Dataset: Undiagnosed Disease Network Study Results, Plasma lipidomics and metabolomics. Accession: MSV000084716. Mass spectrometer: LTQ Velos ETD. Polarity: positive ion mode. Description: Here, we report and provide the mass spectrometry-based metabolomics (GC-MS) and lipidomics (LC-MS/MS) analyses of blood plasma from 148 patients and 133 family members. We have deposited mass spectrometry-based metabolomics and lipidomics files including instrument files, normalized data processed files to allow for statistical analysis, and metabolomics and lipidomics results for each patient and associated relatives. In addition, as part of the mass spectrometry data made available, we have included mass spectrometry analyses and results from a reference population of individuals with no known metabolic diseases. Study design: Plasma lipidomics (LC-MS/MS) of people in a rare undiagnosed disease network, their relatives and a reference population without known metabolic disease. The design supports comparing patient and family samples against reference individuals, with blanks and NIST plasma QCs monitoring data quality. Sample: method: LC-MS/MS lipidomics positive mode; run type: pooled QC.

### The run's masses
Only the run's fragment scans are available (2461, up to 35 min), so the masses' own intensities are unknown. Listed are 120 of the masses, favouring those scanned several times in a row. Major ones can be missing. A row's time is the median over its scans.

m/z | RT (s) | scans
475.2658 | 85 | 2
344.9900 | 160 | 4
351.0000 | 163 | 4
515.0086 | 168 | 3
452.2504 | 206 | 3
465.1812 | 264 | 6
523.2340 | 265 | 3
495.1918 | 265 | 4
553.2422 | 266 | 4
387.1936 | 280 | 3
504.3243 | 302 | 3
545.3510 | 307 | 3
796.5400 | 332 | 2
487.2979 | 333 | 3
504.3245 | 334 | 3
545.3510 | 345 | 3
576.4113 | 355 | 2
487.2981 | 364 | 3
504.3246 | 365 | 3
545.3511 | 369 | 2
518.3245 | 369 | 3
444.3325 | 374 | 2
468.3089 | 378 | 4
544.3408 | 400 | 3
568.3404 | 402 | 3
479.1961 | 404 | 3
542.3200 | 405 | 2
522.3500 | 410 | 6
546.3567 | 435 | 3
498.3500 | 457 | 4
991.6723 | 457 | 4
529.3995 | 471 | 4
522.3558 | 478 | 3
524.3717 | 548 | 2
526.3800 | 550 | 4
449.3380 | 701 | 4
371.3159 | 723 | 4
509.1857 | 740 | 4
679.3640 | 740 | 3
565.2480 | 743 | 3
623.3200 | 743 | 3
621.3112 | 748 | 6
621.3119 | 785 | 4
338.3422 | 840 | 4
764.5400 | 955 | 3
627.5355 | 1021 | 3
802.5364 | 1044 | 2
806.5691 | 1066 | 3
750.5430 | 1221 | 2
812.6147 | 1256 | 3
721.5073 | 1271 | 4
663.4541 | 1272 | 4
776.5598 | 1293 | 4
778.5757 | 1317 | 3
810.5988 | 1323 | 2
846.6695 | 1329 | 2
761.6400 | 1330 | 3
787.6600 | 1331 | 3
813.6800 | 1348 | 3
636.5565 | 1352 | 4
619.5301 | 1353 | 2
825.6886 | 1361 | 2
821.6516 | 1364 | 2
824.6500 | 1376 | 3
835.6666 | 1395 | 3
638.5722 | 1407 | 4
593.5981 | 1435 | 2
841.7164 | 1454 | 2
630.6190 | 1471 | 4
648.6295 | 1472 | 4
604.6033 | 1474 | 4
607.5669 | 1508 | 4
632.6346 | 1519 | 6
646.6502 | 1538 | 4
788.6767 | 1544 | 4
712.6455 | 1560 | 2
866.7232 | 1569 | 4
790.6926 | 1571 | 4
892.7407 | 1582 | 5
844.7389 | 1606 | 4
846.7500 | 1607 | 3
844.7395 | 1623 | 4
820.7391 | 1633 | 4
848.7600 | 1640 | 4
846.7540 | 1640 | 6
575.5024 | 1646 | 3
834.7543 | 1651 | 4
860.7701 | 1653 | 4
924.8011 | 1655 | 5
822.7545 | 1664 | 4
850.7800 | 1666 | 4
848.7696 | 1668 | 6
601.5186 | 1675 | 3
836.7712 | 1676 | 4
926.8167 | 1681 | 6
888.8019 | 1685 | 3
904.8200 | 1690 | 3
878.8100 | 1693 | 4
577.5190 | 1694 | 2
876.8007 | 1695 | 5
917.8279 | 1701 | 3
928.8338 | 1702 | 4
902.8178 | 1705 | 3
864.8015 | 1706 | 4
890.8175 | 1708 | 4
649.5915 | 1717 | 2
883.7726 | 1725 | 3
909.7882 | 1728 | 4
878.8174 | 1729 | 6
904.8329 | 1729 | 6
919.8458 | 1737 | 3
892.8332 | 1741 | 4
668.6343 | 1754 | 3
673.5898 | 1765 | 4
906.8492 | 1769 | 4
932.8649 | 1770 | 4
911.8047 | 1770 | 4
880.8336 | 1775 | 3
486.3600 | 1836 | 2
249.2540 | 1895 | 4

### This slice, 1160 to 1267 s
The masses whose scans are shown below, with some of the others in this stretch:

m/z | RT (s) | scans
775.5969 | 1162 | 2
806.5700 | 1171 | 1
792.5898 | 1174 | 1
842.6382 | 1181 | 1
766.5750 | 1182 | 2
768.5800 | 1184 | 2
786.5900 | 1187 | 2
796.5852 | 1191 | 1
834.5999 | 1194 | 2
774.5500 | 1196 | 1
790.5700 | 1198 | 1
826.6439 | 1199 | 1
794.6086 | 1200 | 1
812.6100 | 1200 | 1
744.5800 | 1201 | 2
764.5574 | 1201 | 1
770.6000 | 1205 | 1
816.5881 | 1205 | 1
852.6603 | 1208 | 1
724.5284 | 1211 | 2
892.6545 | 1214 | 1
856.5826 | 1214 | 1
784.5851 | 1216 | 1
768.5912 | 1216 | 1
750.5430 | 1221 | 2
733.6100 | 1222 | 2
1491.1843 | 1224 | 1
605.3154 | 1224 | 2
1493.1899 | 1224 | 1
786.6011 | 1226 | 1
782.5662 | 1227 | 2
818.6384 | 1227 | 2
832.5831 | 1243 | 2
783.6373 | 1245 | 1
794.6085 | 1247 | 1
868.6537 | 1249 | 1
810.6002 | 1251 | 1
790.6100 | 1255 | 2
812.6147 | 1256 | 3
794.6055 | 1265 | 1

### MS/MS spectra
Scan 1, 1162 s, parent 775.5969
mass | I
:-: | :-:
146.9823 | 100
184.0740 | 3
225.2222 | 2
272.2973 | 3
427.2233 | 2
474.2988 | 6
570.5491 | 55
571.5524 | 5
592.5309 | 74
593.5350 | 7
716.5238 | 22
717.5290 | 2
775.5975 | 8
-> Best ion formula, uncertain: C42H84N2O8P+. Likely class: Glycerophospholipids. A better scan would help confirm this.
Assigned peaks: 775.5975 = C42H84N2O8P+ (precursor) | 716.5238 = C39H75NO8P+ | 592.5309 = C37H70NO4+ | 474.2988 = C24H45NO6P+

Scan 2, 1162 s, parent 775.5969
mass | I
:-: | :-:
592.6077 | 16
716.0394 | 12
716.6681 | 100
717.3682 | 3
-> Best ion formula, uncertain: C42H84N2O8P+. Much of the strong signal is not assigned to this ion.

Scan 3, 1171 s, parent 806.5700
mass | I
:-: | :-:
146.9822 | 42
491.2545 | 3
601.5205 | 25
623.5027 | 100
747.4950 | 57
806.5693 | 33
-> Probably PC 36:3, C44H82NO8P, as [M+Na]+.
Assigned peaks: 806.5693 = C44H82NNaO8P+ (precursor) | 747.4950 = C41H73NaO8P+ | 146.9822 = C2H5NaO4P+

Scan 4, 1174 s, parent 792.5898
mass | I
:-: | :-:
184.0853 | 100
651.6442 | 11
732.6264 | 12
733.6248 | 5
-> Probably PC 38:4, C46H84NO8P, as [M+H-H2O]+. A better scan would help confirm this.

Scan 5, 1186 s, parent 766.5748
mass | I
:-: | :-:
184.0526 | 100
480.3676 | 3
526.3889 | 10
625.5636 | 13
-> Best ion formula, uncertain: C44H81NO7P+.
Assigned peaks: 526.3889 = C26H57NO7P+

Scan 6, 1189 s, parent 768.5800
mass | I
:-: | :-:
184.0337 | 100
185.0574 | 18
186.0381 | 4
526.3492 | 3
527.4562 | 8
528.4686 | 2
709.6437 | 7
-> Best ion formula, uncertain: C44H81NO7P+. The selected precursor is its M+2 isotope peak.

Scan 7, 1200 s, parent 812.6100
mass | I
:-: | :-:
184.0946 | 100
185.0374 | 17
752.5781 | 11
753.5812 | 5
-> Best ion formula, uncertain: C46H85NO8P+. The selected precursor is its M+2 isotope peak.

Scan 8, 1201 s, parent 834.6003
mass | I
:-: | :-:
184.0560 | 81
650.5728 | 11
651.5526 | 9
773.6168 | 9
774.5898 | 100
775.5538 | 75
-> The ion is C48H85NO8P+. A better scan would help confirm this.

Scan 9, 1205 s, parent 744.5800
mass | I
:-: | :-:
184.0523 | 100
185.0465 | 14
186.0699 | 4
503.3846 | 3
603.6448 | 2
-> Best ion formula, uncertain: C42H81NO7P+. The selected precursor is its M+2 isotope peak.

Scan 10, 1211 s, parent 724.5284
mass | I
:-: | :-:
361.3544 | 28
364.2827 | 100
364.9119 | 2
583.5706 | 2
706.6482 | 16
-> Best ion formula, uncertain: C41H75NO7P+. A better scan would help confirm this.

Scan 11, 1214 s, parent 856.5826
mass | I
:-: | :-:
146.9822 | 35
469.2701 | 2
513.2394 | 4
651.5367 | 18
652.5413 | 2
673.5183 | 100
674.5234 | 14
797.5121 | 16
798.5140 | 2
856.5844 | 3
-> A weak lead: PC 40:6, C48H84NO8P, [M+Na]+.
Assigned peaks: 856.5844 = C48H84NNaO8P+ (precursor) | 797.5121 = C45H75NaO8P+ | 651.5367 = C43H71O4+ | 513.2394 = C27H39NaO6P+ | 146.9822 = C2H5NaO4P+

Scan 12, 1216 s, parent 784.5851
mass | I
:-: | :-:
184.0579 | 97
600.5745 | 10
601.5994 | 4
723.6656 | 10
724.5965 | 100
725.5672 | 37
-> Best ion formula, uncertain: C44H83NO8P+.

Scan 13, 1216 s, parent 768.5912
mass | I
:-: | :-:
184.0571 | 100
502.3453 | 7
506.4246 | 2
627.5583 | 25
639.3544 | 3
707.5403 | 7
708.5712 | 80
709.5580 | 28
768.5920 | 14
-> Best ion formula, uncertain: C44H83NO7P+. A better scan would help confirm this.

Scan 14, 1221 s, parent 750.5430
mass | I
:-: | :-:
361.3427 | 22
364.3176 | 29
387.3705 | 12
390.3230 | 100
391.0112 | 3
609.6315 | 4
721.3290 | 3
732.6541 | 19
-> Best ion formula, uncertain: C43H77NO7P+. A better scan would help confirm this.

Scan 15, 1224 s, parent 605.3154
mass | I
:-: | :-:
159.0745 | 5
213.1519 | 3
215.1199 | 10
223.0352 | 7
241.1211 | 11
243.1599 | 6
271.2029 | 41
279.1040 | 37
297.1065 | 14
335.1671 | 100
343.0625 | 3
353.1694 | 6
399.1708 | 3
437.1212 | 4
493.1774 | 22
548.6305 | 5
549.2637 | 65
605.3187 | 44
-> The ion is C33H51O6P2+. A better scan would help confirm this.

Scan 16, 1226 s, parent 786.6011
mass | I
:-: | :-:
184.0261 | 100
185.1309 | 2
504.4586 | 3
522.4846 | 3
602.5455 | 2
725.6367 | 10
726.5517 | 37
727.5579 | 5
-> Best ion formula, uncertain: C44H85NO8P+. Much of the strong signal is not assigned to this ion.

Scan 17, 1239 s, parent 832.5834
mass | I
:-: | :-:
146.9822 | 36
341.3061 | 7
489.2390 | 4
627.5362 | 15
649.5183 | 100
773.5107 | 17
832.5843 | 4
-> A weak lead: PC 38:4, C46H84NO8P, [M+Na]+.
Assigned peaks: 832.5843 = C46H84NNaO8P+ (precursor) | 773.5107 = C43H75NaO8P+ | 489.2390 = C25H39NaO6P+ | 341.3061 = C21H41O3+ | 146.9822 = C2H5NaO4P+

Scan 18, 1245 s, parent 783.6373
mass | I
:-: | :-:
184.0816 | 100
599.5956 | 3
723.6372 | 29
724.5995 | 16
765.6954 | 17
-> The ion is C45H88N2O6P+. A better scan would help confirm this.

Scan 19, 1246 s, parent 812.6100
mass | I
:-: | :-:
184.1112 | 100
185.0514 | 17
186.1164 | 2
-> Best ion formula, uncertain: C46H85NO8P+. The selected precursor is its M+2 isotope peak.

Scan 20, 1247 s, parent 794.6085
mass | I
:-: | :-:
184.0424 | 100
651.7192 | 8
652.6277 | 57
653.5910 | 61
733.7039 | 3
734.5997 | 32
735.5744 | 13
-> Best ion formula, uncertain: C46H85NO7P+. A better scan would help confirm this.
Assigned peaks: 734.5997 = C45H83O5P+• | 653.5910 = C44H77O3+ | 652.6277 = C41H82NO4+

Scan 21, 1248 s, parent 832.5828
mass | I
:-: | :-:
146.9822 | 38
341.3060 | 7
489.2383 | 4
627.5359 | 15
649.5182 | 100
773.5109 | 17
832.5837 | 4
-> A weak lead: PC 38:4, C46H84NO8P, [M+Na]+.
Assigned peaks: 832.5837 = C46H84NNaO8P+ (precursor) | 773.5109 = C43H75NaO8P+ | 489.2383 = C25H39NaO6P+ | 341.3060 = C21H41O3+ | 146.9822 = C2H5NaO4P+

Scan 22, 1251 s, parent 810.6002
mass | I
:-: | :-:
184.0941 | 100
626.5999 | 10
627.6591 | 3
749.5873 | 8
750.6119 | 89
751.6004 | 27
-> Best ion formula, uncertain: C46H85NO8P+.

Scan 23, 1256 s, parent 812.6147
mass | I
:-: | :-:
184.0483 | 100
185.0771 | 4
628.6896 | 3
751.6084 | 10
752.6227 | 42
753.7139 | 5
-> Best ion formula, uncertain: C46H87NO8P+. A better scan would help confirm this.

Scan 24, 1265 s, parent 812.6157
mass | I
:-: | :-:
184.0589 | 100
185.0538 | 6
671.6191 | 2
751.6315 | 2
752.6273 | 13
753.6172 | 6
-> The ion is C46H87NO8P+. A better scan would help confirm this.

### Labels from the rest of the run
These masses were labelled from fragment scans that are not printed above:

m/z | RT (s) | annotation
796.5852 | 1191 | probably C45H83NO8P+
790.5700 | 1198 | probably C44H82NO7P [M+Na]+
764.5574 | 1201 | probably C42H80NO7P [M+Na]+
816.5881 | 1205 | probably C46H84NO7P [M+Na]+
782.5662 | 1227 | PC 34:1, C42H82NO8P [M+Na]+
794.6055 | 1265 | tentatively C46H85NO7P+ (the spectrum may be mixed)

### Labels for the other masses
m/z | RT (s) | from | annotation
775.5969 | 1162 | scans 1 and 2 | tentatively C42H84N2O8P+
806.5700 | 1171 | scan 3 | likely PC 36:3, C44H82NO8P [M+Na]+
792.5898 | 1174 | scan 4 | likely PC 38:4, C46H84NO8P [M+H-H2O]+
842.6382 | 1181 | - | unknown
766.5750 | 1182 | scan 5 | tentatively C44H81NO7P+
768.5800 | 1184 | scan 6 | perhaps an isotope peak of C44H81NO7P+
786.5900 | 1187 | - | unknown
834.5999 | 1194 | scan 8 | probably C48H85NO8P+
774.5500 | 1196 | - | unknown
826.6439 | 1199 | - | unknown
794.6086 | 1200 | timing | probably [M+H]+ of the molecule that gives 816.5881 (C46H84NO7P)
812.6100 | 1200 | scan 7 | perhaps an isotope peak of C46H85NO8P+
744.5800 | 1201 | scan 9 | perhaps an isotope peak of C42H81NO7P+
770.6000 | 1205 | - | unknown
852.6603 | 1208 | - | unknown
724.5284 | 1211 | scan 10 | tentatively C41H75NO7P+
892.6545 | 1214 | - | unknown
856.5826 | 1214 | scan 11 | tentatively PC 40:6, C48H84NO8P [M+Na]+
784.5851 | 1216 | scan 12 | tentatively C44H83NO8P+
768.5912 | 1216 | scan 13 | tentatively C44H83NO7P+
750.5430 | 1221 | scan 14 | tentatively C43H77NO7P+
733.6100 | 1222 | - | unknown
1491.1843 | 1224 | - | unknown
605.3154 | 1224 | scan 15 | probably C33H51O6P2+
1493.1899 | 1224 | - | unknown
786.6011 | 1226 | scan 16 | tentatively C44H85NO8P+ (the spectrum may be mixed)
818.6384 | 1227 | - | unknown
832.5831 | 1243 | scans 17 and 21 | tentatively PC 38:4, C46H84NO8P [M+Na]+
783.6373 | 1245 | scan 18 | probably C45H88N2O6P+
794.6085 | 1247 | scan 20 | tentatively C46H85NO7P+
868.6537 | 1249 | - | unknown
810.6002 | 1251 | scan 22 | tentatively C46H85NO8P+
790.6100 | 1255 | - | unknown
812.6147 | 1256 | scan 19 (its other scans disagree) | perhaps an isotope peak of C46H85NO8P+

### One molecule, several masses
- At 1205 s, 2 masses probably come from one molecule, C46H84NO7P: 816.5881 [M+Na]+ and 794.6086 [M+H]+.